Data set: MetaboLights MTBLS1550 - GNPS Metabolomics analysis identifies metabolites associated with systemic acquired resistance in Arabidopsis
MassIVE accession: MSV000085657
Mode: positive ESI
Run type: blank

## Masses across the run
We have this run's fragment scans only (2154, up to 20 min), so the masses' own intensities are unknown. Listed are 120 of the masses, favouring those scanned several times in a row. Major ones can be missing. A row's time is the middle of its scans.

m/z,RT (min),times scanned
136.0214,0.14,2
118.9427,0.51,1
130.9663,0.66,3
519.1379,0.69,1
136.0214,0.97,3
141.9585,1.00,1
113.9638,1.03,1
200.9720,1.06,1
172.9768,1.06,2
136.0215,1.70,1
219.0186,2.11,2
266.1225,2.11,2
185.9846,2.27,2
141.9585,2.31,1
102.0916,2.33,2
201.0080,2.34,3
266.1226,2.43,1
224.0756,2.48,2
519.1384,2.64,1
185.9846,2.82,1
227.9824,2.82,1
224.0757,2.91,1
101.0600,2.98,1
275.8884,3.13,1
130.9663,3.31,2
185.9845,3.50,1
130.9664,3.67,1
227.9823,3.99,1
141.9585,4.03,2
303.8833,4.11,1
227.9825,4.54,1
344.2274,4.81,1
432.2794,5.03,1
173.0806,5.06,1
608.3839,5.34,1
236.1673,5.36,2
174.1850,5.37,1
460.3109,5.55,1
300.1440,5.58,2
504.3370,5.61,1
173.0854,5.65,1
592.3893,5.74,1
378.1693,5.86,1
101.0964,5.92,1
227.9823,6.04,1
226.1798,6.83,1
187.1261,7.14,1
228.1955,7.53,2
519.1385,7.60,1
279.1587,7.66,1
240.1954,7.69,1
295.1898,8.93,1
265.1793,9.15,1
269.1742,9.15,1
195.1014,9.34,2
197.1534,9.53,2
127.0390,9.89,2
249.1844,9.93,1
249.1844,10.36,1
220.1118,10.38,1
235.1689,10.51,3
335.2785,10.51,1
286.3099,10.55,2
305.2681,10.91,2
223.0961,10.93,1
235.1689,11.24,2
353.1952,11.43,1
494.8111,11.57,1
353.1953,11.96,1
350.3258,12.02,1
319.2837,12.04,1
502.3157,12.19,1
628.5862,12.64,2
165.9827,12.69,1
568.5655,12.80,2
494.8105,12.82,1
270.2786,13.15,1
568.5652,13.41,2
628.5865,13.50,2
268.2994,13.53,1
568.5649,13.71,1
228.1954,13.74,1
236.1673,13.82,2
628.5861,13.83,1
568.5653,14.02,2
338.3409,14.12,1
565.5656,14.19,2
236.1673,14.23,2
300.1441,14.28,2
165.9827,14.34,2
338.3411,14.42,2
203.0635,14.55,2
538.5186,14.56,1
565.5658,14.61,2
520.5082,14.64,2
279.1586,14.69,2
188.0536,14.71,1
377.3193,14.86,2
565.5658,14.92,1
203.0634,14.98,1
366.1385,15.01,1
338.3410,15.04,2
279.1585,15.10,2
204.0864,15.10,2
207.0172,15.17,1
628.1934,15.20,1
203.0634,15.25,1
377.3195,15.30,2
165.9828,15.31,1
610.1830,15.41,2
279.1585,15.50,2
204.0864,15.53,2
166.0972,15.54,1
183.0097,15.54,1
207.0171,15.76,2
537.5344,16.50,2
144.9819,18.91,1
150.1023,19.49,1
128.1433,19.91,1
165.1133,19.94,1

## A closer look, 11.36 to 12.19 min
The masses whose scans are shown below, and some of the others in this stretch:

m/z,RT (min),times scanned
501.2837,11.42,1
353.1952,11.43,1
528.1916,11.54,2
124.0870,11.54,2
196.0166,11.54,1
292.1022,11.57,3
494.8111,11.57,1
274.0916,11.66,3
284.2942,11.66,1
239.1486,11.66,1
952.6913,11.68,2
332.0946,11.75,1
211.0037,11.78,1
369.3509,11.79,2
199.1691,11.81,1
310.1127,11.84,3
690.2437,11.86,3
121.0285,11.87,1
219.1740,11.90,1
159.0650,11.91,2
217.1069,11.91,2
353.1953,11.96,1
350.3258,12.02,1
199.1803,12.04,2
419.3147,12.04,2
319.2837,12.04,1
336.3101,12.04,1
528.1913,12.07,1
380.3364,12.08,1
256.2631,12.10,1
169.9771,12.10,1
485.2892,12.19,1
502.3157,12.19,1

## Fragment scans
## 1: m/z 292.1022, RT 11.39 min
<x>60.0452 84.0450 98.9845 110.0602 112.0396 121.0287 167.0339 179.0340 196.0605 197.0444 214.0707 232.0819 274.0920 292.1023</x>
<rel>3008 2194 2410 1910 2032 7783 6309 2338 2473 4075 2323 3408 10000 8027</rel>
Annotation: [M+H-H2O]+, C11H19NO9, CC(=O)NC1C(O)CC(O)(C(=O)O)OC1C(O)C(O)CO, N-acetylneuraminate [level 2]. Compound class: Organooxygen compounds.
Assigned peaks: m/z 60.0452 C2H6NO+ | m/z 84.0450 C4H6NO+ | m/z 110.0602 C6H8NO+ (loss of C5H10O7) | m/z 112.0396 C5H6NO2+ (loss of C6H12O6) | m/z 121.0287 C7H5O2+ | m/z 167.0339 C8H7O4+ | m/z 179.0340 C9H7O4+ | m/z 196.0605 C9H10NO4+ | m/z 197.0444 C9H9O5+ | m/z 214.0707 C9H12NO5+ (loss of C2H6O3) | m/z 232.0819 C9H14NO6+ (loss of C2H4O2) | m/z 274.0920 C11H16NO7+ (loss of H2O) | m/z 292.1023 C11H18NO8+ precursor

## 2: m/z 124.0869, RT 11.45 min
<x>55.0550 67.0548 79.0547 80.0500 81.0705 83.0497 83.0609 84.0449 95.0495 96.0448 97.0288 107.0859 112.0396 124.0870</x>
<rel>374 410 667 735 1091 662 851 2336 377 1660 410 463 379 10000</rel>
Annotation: Ion formula probably C6H10N3+.

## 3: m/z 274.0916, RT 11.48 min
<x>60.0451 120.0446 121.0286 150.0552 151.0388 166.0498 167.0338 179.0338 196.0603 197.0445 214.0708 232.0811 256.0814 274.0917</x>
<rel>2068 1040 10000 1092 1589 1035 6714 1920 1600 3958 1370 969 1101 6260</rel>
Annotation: Ion formula C11H16NO7+; adduct and structure open. Likely class: Organooxygen compounds.
Assigned peaks: m/z 60.0451 C2H6NO+ | m/z 120.0446 C7H6NO+ (loss of C4H10O6) | m/z 121.0286 C7H5O2+ (loss of C4H11NO5) | m/z 150.0552 C8H8NO2+ (loss of C3H8O5) | m/z 151.0388 C8H7O3+ (loss of C3H9NO4) | m/z 166.0498 C8H8NO3+ (loss of C3H8O4) | m/z 167.0338 C8H7O4+ (loss of C3H9NO3) | m/z 179.0338 C9H7O4+ | m/z 196.0603 C9H10NO4+ (loss of C2H6O3) | m/z 197.0445 C9H9O5+ (loss of C2H7NO2) | m/z 214.0708 C9H12NO5+ (loss of C2H4O2) | m/z 232.0811 C9H14NO6+ (loss of C2H2O) | m/z 256.0814 C11H14NO6+ (loss of H2O) | m/z 274.0917 C11H16NO7+ precursor

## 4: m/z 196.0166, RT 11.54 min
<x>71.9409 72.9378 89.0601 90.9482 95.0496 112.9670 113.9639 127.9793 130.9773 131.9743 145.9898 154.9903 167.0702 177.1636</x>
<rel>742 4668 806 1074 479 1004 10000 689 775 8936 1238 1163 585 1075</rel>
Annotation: Likely inorganic or metal-containing ion.

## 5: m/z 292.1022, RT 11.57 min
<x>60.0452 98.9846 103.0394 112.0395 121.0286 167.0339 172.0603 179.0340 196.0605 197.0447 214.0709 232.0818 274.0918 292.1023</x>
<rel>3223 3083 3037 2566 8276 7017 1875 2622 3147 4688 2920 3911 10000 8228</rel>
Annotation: Level 2: N-acetylneuraminate | C11H19NO9 | [M+H-H2O]+ | CC(=O)NC1C(O)CC(O)(C(=O)O)OC1C(O)C(O)CO A positional isomer or stereoisomer could give the same spectrum. Class: Organic oxygen compounds / Organooxygen compounds.
Assigned peaks: m/z 60.0452 C2H6NO+ | m/z 103.0394 C4H7O3+ (loss of C7H11NO5) | m/z 112.0395 C5H6NO2+ (loss of C6H12O6) | m/z 121.0286 C7H5O2+ | m/z 167.0339 C8H7O4+ | m/z 172.0603 C7H10NO4+ (loss of C4H8O4) | m/z 179.0340 C9H7O4+ | m/z 196.0605 C9H10NO4+ | m/z 197.0447 C9H9O5+ | m/z 214.0709 C9H12NO5+ (loss of C2H6O3) | m/z 232.0818 C9H14NO6+ (loss of C2H4O2) | m/z 274.0918 C11H16NO7+ (loss of H2O) | m/z 292.1023 C11H18NO8+ precursor

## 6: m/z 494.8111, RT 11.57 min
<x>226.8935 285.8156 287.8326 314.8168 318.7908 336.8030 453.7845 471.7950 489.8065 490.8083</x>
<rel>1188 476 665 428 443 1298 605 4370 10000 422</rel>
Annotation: Likely inorganic or metal-containing ion.

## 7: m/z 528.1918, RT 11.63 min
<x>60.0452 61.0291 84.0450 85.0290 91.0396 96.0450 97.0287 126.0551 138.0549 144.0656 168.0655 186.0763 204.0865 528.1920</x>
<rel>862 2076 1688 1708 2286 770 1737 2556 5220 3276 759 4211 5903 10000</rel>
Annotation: Tentatively beta-Galp-(1->4)-Glcp-(1->3)-GalpNAc, CC(=O)NC1C(O)OC(CO)C(O)C1OC1OC(CO)C(OC2OC(CO)C(O)C(O)C2O)C(O)C1O or a related isomer (C20H35NO16, [M+H-H2O]+). Likely class: Organooxygen compounds.
Assigned peaks: m/z 60.0452 C2H6NO+ | m/z 61.0291 C2H5O2+ | m/z 84.0450 C4H6NO+ | m/z 85.0290 C4H5O2+ | m/z 91.0396 C3H7O3+ | m/z 96.0450 C5H6NO+ | m/z 97.0287 C5H5O2+ | m/z 126.0551 C6H8NO2+ | m/z 138.0549 C7H8NO2+ | m/z 144.0656 C6H10NO3+ | m/z 168.0655 C8H10NO3+ | m/z 186.0763 C8H12NO4+ | m/z 204.0865 C8H14NO5+ | m/z 528.1920 C20H34NO15+ precursor

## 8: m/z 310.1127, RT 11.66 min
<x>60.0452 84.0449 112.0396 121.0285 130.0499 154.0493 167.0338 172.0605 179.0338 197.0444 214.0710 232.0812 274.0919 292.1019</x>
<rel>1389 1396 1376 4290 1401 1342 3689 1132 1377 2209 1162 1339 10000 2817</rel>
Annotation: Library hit: N-acetylneuraminate; C11H19NO9; [M+H]+; CC(=O)NC1C(O)CC(O)(C(=O)O)OC1C(O)C(O)CO. Could also be Aceneuramic acid (CC(=O)NC(C(O)CC(=O)C(=O)O)C(O)C(O)C(O)CO). Compound class: Organic oxygen compounds / Organooxygen compounds.
Assigned peaks: m/z 60.0452 C2H6NO+ | m/z 84.0449 C4H6NO+ | m/z 112.0396 C5H6NO2+ (loss of C6H14O7) | m/z 121.0285 C7H5O2+ | m/z 130.0499 C5H8NO3+ (loss of C6H12O6) | m/z 154.0493 C7H8NO3+ | m/z 167.0338 C8H7O4+ | m/z 172.0605 C7H10NO4+ (loss of C4H10O5) | m/z 179.0338 C9H7O4+ | m/z 197.0444 C9H9O5+ | m/z 214.0710 C9H12NO5+ | m/z 232.0812 C9H14NO6+ (loss of C2H6O3) | m/z 274.0919 C11H16NO7+ (loss of 2 H2O) | m/z 292.1019 C11H18NO8+ (loss of H2O)

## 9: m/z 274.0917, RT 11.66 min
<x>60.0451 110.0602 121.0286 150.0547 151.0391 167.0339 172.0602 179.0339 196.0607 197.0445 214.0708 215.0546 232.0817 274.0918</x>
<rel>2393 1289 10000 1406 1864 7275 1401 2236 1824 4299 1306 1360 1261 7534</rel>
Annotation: Ion formula C11H16NO7+; adduct and structure open. Likely class: Organooxygen compounds.
Assigned peaks: m/z 60.0451 C2H6NO+ | m/z 110.0602 C6H8NO+ (loss of C5H8O6) | m/z 121.0286 C7H5O2+ (loss of C4H11NO5) | m/z 150.0547 C8H8NO2+ (loss of C3H8O5) | m/z 151.0391 C8H7O3+ (loss of C3H9NO4) | m/z 167.0339 C8H7O4+ (loss of C3H9NO3) | m/z 172.0602 C7H10NO4+ (loss of C4H6O3) | m/z 179.0339 C9H7O4+ | m/z 196.0607 C9H10NO4+ (loss of C2H6O3) | m/z 197.0445 C9H9O5+ (loss of C2H7NO2) | m/z 214.0708 C9H12NO5+ (loss of C2H4O2) | m/z 215.0546 C9H11O6+ (loss of C2H5NO) | m/z 232.0817 C9H14NO6+ (loss of C2H2O) | m/z 274.0918 C11H16NO7+ precursor

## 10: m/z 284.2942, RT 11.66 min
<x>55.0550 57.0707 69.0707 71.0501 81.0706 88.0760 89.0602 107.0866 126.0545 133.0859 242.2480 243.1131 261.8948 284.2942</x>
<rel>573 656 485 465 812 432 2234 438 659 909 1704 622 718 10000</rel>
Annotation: Likely formula C18H37NO ([M+H]+, ion C18H38NO+).

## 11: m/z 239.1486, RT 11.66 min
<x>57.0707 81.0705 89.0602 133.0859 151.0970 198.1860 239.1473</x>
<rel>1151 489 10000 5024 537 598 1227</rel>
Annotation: Likely pentaethylene glycol, OCCOCCOCCOCCOCCO or a close isomer (C10H22O6, [M+H]+). Likely class: Organooxygen compounds.
Assigned peaks: m/z 57.0707 C4H9+ (loss of C6H14O6) | m/z 81.0705 C6H9+ | m/z 89.0602 C4H9O2+ (loss of C6H14O4) | m/z 133.0859 C6H13O3+ (loss of C4H10O3) | m/z 151.0970 C6H15O4+ (loss of C4H8O2) | m/z 239.1473 C10H23O6+ precursor
Structure candidates for C10H22O6 [M+H]+, most likely first: pentaethylene glycol, OCCOCCOCCOCCOCCO: 44% | none of these: 56%

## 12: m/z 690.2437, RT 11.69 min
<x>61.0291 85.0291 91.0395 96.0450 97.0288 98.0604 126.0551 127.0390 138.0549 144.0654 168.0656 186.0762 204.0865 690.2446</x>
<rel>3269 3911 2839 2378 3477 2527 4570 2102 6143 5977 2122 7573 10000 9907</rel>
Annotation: Ion formula C26H44NO20+; adduct and structure open. Likely class: Organooxygen compounds.
Assigned peaks: m/z 61.0291 C2H5O2+ | m/z 85.0291 C4H5O2+ | m/z 91.0395 C3H7O3+ | m/z 96.0450 C5H6NO+ | m/z 97.0288 C5H5O2+ | m/z 98.0604 C5H8NO+ | m/z 126.0551 C6H8NO2+ | m/z 127.0390 C6H7O3+ | m/z 138.0549 C7H8NO2+ | m/z 144.0654 C6H10NO3+ | m/z 168.0656 C8H10NO3+ | m/z 186.0762 C8H12NO4+ | m/z 204.0865 C8H14NO5+ | m/z 690.2446 C26H44NO20+ precursor

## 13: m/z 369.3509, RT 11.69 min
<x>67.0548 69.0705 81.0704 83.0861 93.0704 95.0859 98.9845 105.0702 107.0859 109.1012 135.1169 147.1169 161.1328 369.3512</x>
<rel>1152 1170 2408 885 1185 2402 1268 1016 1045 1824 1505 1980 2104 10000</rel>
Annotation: Ion formula C27H45+; adduct and structure open. Likely class: Steroids and steroid derivatives.
Assigned peaks: m/z 67.0548 C5H7+ | m/z 69.0705 C5H9+ | m/z 81.0704 C6H9+ | m/z 83.0861 C6H11+ | m/z 93.0704 C7H9+ | m/z 95.0859 C7H11+ | m/z 105.0702 C8H9+ | m/z 107.0859 C8H11+ | m/z 109.1012 C8H13+ | m/z 135.1169 C10H15+ | m/z 147.1169 C11H15+ | m/z 161.1328 C12H17+ | m/z 369.3512 C27H45+ precursor

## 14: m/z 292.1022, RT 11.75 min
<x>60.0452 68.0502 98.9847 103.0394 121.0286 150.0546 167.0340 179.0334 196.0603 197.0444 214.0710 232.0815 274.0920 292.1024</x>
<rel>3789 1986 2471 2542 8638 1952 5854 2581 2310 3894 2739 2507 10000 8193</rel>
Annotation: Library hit: N-acetylneuraminate; C11H19NO9; [M+H-H2O]+; CC(=O)NC1C(O)CC(O)(C(=O)O)OC1C(O)C(O)CO. (Organic oxygen compounds / Organooxygen compounds).
Assigned peaks: m/z 60.0452 C2H6NO+ | m/z 68.0502 C4H6N+ | m/z 103.0394 C4H7O3+ (loss of C7H11NO5) | m/z 121.0286 C7H5O2+ | m/z 150.0546 C8H8NO2+ | m/z 167.0340 C8H7O4+ | m/z 179.0334 C9H7O4+ | m/z 196.0603 C9H10NO4+ | m/z 197.0444 C9H9O5+ | m/z 214.0710 C9H12NO5+ (loss of C2H6O3) | m/z 232.0815 C9H14NO6+ (loss of C2H4O2) | m/z 274.0920 C11H16NO7+ (loss of H2O) | m/z 292.1024 C11H18NO8+ precursor

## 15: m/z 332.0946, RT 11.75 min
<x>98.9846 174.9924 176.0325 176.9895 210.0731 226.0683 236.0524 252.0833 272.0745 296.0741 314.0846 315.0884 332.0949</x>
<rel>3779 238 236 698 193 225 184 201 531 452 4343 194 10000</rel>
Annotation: C11H19NO9, [M+Na]+: N-acetylneuraminate or an isomer (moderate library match). CC(=O)NC1C(O)CC(O)(C(=O)O)OC1C(O)C(O)CO.
Assigned peaks: m/z 210.0731 C8H13NNaO4+ (loss of C3H6O5) | m/z 226.0683 C8H13NNaO5+ (loss of C3H6O4) | m/z 272.0745 C9H15NNaO7+ (loss of C2H4O2) | m/z 314.0846 C11H17NNaO8+ (loss of H2O) | m/z 332.0949 C11H19NNaO9+ precursor

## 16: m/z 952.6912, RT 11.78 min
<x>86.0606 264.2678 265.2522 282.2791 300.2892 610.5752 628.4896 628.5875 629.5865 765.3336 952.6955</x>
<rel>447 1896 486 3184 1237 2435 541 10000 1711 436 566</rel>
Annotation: [M+H]+ of Hex2Cer 38:0;O4, C50H97NO15.
Assigned peaks: m/z 86.0606 C4H8NO+ | m/z 264.2678 C18H34N+ | m/z 265.2522 C18H33O+ | m/z 282.2791 C18H36NO+ | m/z 300.2892 C18H38NO2+ | m/z 628.5875 C38H78NO5+ | m/z 952.6955 C50H98NO15+ precursor

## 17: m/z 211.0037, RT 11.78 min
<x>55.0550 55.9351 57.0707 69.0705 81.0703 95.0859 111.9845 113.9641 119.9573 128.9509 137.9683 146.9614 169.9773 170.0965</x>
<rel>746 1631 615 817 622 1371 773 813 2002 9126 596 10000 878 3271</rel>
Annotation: Likely inorganic or metal-containing ion.

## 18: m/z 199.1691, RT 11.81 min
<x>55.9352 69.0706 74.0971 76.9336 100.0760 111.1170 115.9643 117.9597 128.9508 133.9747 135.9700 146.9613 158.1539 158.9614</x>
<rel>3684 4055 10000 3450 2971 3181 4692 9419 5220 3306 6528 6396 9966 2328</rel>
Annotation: Likely formula C12H22O2 ([M+H]+, ion C12H23O2+). Some main peaks are unassigned, so the spectrum may be mixed.

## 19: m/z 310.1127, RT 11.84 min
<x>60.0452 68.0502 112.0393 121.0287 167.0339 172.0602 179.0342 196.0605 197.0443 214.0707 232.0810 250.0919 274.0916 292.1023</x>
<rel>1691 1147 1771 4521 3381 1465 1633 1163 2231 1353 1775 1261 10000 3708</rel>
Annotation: Likely formula C11H19NO9 ([M+H]+, ion C11H20NO9+). Likely class: Organooxygen compounds.
Assigned peaks: m/z 60.0452 C2H6NO+ | m/z 68.0502 C4H6N+ | m/z 112.0393 C5H6NO2+ (loss of C6H14O7) | m/z 121.0287 C7H5O2+ | m/z 167.0339 C8H7O4+ | m/z 172.0602 C7H10NO4+ (loss of C4H10O5) | m/z 179.0342 C9H7O4+ | m/z 196.0605 C9H10NO4+ | m/z 197.0443 C9H9O5+ | m/z 214.0707 C9H12NO5+ | m/z 232.0810 C9H14NO6+ (loss of C2H6O3) | m/z 250.0919 C9H16NO7+ (loss of C2H4O2) | m/z 274.0916 C11H16NO7+ (loss of 2 H2O) | m/z 292.1023 C11H18NO8+ (loss of H2O)

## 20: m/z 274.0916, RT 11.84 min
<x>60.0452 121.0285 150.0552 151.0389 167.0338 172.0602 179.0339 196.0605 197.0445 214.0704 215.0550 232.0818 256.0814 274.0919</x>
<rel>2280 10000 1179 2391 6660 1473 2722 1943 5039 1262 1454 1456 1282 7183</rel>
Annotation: Ion formula C11H16NO7+; adduct and structure open. Likely class: Organooxygen compounds.
Assigned peaks: m/z 60.0452 C2H6NO+ | m/z 121.0285 C7H5O2+ (loss of C4H11NO5) | m/z 150.0552 C8H8NO2+ (loss of C3H8O5) | m/z 151.0389 C8H7O3+ (loss of C3H9NO4) | m/z 167.0338 C8H7O4+ (loss of C3H9NO3) | m/z 172.0602 C7H10NO4+ (loss of C4H6O3) | m/z 179.0339 C9H7O4+ | m/z 196.0605 C9H10NO4+ (loss of C2H6O3) | m/z 197.0445 C9H9O5+ (loss of C2H7NO2) | m/z 214.0704 C9H12NO5+ (loss of C2H4O2) | m/z 215.0550 C9H11O6+ (loss of C2H5NO) | m/z 232.0818 C9H14NO6+ (loss of C2H2O) | m/z 256.0814 C11H14NO6+ (loss of H2O) | m/z 274.0919 C11H16NO7+ precursor

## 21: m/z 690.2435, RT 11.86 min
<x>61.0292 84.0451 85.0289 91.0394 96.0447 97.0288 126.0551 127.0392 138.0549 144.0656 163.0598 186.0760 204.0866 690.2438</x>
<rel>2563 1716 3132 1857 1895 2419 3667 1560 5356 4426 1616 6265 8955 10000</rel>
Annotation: Ion formula C26H44NO20+; adduct and structure open. Likely class: Organooxygen compounds.
Assigned peaks: m/z 61.0292 C2H5O2+ | m/z 84.0451 C4H6NO+ | m/z 85.0289 C4H5O2+ | m/z 91.0394 C3H7O3+ | m/z 96.0447 C5H6NO+ | m/z 97.0288 C5H5O2+ | m/z 126.0551 C6H8NO2+ | m/z 127.0392 C6H7O3+ | m/z 138.0549 C7H8NO2+ | m/z 144.0656 C6H10NO3+ | m/z 163.0598 C6H11O5+ | m/z 186.0760 C8H12NO4+ | m/z 204.0866 C8H14NO5+ | m/z 690.2438 C26H44NO20+ precursor

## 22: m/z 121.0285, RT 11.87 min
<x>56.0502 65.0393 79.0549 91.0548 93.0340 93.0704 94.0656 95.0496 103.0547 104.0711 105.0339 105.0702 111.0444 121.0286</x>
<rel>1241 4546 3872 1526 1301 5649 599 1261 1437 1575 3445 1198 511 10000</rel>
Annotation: Ion formula C7H5O2+; adduct and structure open. Possibly formed in the source.

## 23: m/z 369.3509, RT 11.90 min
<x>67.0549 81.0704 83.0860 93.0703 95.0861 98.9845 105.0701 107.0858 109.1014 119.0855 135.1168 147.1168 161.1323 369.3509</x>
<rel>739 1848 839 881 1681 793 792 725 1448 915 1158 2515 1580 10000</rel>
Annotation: Ion formula C27H45+; adduct and structure open. Likely class: Steroids and steroid derivatives.
Assigned peaks: m/z 67.0549 C5H7+ | m/z 81.0704 C6H9+ | m/z 83.0860 C6H11+ | m/z 93.0703 C7H9+ | m/z 95.0861 C7H11+ | m/z 105.0701 C8H9+ | m/z 107.0858 C8H11+ | m/z 109.1014 C8H13+ | m/z 119.0855 C9H11+ | m/z 135.1168 C10H15+ | m/z 147.1168 C11H15+ | m/z 161.1323 C12H17+ | m/z 369.3509 C27H45+ precursor

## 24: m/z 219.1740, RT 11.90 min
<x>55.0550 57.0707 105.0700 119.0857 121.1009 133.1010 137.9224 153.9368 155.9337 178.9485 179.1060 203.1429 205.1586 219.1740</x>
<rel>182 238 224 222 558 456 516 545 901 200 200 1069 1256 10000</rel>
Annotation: Ion formula C15H23O+; adduct and structure open.
Assigned peaks: m/z 55.0550 C4H7+ (loss of C11H16O) | m/z 57.0707 C4H9+ (loss of C11H14O) | m/z 105.0700 C8H9+ (loss of C7H14O) | m/z 119.0857 C9H11+ (loss of C6H12O) | m/z 121.1009 C9H13+ (loss of C6H10O) | m/z 133.1010 C10H13+ (loss of C5H10O) | m/z 203.1429 C14H19O+ (loss of CH4) | m/z 205.1586 C14H21O+ (loss of CH2) | m/z 219.1740 C15H23O+ precursor
Structure candidates for C15H22O [M+H]+, most likely first: beta-Sinensal, C=CC(=C)CCC=C(C)CCC=C(C)C=O: 25% | Curlone, C=C1C=CC(C(C)CC(=O)C=C(C)C)CC1: 9% | Turmerone, CC(C)=CC(=O)CC(C)C1=CCC(C)=CC1: 8% | none of these: 58%

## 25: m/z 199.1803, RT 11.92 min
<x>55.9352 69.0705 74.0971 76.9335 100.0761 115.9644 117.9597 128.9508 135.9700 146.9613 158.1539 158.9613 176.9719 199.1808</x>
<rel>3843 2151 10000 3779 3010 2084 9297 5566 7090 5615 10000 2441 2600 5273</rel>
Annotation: Ion formula probably C11H23N2O+. Some main peaks are unassigned, so the spectrum may be mixed.

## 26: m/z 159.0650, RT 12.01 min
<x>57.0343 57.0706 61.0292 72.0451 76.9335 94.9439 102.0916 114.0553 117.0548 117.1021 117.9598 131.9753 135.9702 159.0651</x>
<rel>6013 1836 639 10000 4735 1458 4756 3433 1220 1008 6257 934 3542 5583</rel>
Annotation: Ion formula probably C7H11O4+. The call may need more than this one scan.

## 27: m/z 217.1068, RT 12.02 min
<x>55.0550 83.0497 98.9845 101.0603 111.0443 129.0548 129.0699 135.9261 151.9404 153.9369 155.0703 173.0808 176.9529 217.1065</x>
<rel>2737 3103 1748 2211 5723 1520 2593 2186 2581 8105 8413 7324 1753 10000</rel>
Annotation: [M+H]+ of C10H16O5; best candidate, uncertain: Lactone G (AA-DEG), O=C1CCCCC(=O)OCCOCCO1.
Assigned peaks: m/z 55.0550 C4H7+ (loss of C6H10O5) | m/z 83.0497 C5H7O+ (loss of C5H10O4) | m/z 101.0603 C5H9O2+ (loss of C5H8O3) | m/z 111.0443 C6H7O2+ (loss of C4H10O3) | m/z 129.0548 C6H9O3+ (loss of C4H8O2) | m/z 155.0703 C8H11O3+ (loss of C2H6O2) | m/z 173.0808 C8H13O4+ (loss of C2H4O) | m/z 217.1065 C10H17O5+ precursor
Structure candidates for C10H16O5 [M+H]+, most likely first: Lactone G (AA-DEG), O=C1CCCCC(=O)OCCOCCO1: 64% | none of these: 36%

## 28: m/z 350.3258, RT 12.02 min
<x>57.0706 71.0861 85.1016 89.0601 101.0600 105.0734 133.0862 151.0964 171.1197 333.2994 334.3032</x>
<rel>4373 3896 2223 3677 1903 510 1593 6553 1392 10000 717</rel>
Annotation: Tentatively 2-[2-(2-tridecoxyethoxy)ethoxy]ethanol, CCCCCCCCCCCCCOCCOCCOCCO or a related isomer (C19H40O4, [M+NH4]+).
Assigned peaks: m/z 57.0706 C4H9+ | m/z 71.0861 C5H11+ | m/z 85.1016 C6H13+ | m/z 101.0600 C5H9O2+ | m/z 151.0964 C6H15O4+ (loss of C13H29N) | m/z 333.2994 C19H41O4+ (loss of NH3)
Structure candidates for C19H40O4 [M+NH4]+, most likely first: 2-[2-(2-tridecoxyethoxy)ethoxy]ethanol, CCCCCCCCCCCCCOCCOCCOCCO: 35% | 2-[2-[2-(11-methyldodecoxy)ethoxy]ethoxy]ethanol, CC(C)CCCCCCCCCCOCCOCCOCCO: 5% | none of these: 60%

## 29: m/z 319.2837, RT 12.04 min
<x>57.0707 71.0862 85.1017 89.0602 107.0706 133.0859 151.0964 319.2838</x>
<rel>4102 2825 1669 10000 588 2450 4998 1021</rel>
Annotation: [M+H]+ of Triethylene Glycol Monododecyl Ether (C18H38O4); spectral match. CCCCCCCCCCCCOCCOCCOCCO Branching and double-bond position are not determined by this spectrum.
Assigned peaks: m/z 57.0707 C4H9+ | m/z 71.0862 C5H11+ | m/z 85.1017 C6H13+ | m/z 107.0706 C4H11O3+ | m/z 151.0964 C6H15O4+ (loss of C12H24) | m/z 319.2838 C18H39O4+ precursor

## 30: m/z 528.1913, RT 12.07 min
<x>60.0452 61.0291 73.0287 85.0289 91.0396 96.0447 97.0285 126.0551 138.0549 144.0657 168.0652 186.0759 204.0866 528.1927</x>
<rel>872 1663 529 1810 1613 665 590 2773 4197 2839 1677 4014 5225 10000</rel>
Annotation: Tentatively beta-Galp-(1->4)-Glcp-(1->3)-GalpNAc, CC(=O)NC1C(O)OC(CO)C(O)C1OC1OC(CO)C(OC2OC(CO)C(O)C(O)C2O)C(O)C1O or a related isomer (C20H35NO16, [M+H-H2O]+). Likely class: Organooxygen compounds.
Assigned peaks: m/z 60.0452 C2H6NO+ | m/z 61.0291 C2H5O2+ | m/z 73.0287 C3H5O2+ | m/z 85.0289 C4H5O2+ | m/z 91.0396 C3H7O3+ | m/z 96.0447 C5H6NO+ | m/z 97.0285 C5H5O2+ | m/z 126.0551 C6H8NO2+ | m/z 138.0549 C7H8NO2+ | m/z 144.0657 C6H10NO3+ | m/z 168.0652 C8H10NO3+ | m/z 186.0759 C8H12NO4+ | m/z 204.0866 C8H14NO5+ | m/z 528.1927 C20H34NO15+ precursor

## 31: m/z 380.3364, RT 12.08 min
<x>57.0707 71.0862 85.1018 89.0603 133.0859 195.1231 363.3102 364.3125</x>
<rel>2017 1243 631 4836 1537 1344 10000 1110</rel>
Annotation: Likely 3,6,9,12-Tetraoxatetracosan-1-ol, CCCCCCCCCCCCOCCOCCOCCOCCO or a close isomer (C20H42O5, [M+NH4]+).
Assigned peaks: m/z 57.0707 C4H9+ | m/z 71.0862 C5H11+ | m/z 85.1018 C6H13+ | m/z 195.1231 C8H19O5+ (loss of C12H27N) | m/z 363.3102 C20H43O5+ (loss of NH3)

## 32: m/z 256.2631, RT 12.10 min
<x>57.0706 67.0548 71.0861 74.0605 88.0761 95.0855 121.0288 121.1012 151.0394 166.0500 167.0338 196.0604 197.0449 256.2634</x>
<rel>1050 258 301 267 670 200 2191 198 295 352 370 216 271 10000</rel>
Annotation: Ion formula probably C16H34NO+. The call may need more than this one scan.

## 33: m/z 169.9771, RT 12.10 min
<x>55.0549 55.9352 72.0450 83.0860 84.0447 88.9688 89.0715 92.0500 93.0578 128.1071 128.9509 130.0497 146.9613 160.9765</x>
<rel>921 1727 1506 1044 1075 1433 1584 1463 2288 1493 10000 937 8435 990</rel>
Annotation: Likely inorganic or metal-containing ion.

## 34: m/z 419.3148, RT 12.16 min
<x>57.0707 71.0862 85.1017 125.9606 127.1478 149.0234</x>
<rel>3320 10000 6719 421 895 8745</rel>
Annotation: Likely formula C26H42O4 ([M+H]+, ion C26H43O4+). Likely class: Benzene and substituted derivatives.
Assigned peaks: m/z 57.0707 C4H9+ | m/z 71.0862 C5H11+ | m/z 85.1017 C6H13+ | m/z 127.1478 C9H19+ | m/z 149.0234 C8H5O3+

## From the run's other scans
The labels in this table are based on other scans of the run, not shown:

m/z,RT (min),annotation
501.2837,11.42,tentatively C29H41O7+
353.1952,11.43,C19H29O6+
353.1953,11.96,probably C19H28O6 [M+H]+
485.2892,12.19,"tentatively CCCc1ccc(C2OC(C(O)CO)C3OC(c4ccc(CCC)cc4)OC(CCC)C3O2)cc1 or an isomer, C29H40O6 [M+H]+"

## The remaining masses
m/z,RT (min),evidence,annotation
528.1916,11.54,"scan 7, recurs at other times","tentatively beta-Galp-(1->4)-Glcp-(1->3)-GalpNAc or an isomer, C20H35NO16 [M+H-H2O]+ (perhaps background, or a peak's tail)"
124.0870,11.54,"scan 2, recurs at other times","tentatively C6H10N3+ (perhaps background, or a peak's tail)"
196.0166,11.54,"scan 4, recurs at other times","probably an inorganic or metal-containing ion (perhaps background, or a peak's tail)"
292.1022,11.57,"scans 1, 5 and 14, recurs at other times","putatively N-acetylneuraminate, C11H19NO9 [M+H-H2O]+ (perhaps background, or a peak's tail)"
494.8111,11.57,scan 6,probably an inorganic or metal-containing ion
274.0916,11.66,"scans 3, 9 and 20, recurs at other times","C11H16NO7+ (perhaps background, or a peak's tail)"
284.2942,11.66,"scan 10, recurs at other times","probably C18H37NO [M+H]+ (perhaps background, or a peak's tail)"
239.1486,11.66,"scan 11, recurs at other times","likely pentaethylene glycol or an isomer, C10H22O6 [M+H]+, usually a lab contaminant (perhaps background, or a peak's tail)"
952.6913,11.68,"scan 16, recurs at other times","Hex2Cer 38:0;O4, C50H97NO15 [M+H]+ (perhaps background, or a peak's tail)"
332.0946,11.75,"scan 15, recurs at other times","tentatively N-acetylneuraminate or an isomer, C11H19NO9 [M+Na]+ (perhaps background, or a peak's tail)"
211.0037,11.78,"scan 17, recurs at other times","probably an inorganic or metal-containing ion (perhaps background, or a peak's tail)"
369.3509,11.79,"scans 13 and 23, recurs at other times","C27H45+ (perhaps background, or a peak's tail)"
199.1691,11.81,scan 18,probably C12H22O2 [M+H]+ (the spectrum may be mixed)
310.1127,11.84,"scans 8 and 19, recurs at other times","putatively N-acetylneuraminate or an isomer, C11H19NO9 [M+H]+ (perhaps background, or a peak's tail)"
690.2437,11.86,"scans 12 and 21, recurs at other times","C26H44NO20+ (perhaps background, or a peak's tail)"
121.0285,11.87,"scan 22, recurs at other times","probably C7H5O2+ (perhaps background, or a peak's tail)"
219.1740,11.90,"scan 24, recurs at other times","C15H23O+ (perhaps background, or a peak's tail)"
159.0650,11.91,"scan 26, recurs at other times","tentatively C7H11O4+ (perhaps background, or a peak's tail)"
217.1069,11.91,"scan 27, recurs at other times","tentatively Lactone G (AA-DEG), C10H16O5 [M+H]+, usually a lab contaminant (perhaps background, or a peak's tail)"
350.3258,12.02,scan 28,"tentatively 2-[2-(2-tridecoxyethoxy)ethoxy]ethanol or an isomer, C19H40O4 [M+NH4]+, usually a lab contaminant"
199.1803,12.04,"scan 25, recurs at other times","tentatively C11H23N2O+ (the spectrum may be mixed) (perhaps background, or a peak's tail)"
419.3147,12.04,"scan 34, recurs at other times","probably C26H42O4 [M+H]+ (perhaps background, or a peak's tail)"
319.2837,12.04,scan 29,"putatively Triethylene Glycol Monododecyl Ether or an isomer, C18H38O4 [M+H]+, usually a lab contaminant"
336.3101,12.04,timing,"probably [M+NH4]+ of the molecule that gives 319.2837 (putatively Triethylene Glycol Monododecyl Ether or an isomer), usually a lab contaminant"
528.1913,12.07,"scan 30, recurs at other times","tentatively beta-Galp-(1->4)-Glcp-(1->3)-GalpNAc or an isomer, C20H35NO16 [M+H-H2O]+ (perhaps background, or a peak's tail)"
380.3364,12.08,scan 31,"likely 3,6,9,12-Tetraoxatetracosan-1-ol or an isomer, C20H42O5 [M+NH4]+, usually a lab contaminant"
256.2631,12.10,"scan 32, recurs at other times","tentatively C16H34NO+ (perhaps background, or a peak's tail)"
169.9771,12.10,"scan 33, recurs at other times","probably an inorganic or metal-containing ion (perhaps background, or a peak's tail)"
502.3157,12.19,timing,probably [M+NH4]+ of the molecule that gives 485.2892 (C29H40O6)

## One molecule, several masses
- At 12.04 min, 2 masses probably come from one molecule, putatively Triethylene Glycol Monododecyl Ether or an isomer (C18H38O4), usually a lab contaminant: 319.2837 [M+H]+ and 336.3101 [M+NH4]+.
- At 12.19 min, 2 masses probably come from one molecule, tentatively CCCc1ccc(C2OC(C(O)CO)C3OC(c4ccc(CCC)cc4)OC(CCC)C3O2)cc1 or an isomer (C29H40O6): 485.2892 [M+H]+ and 502.3157 [M+NH4]+.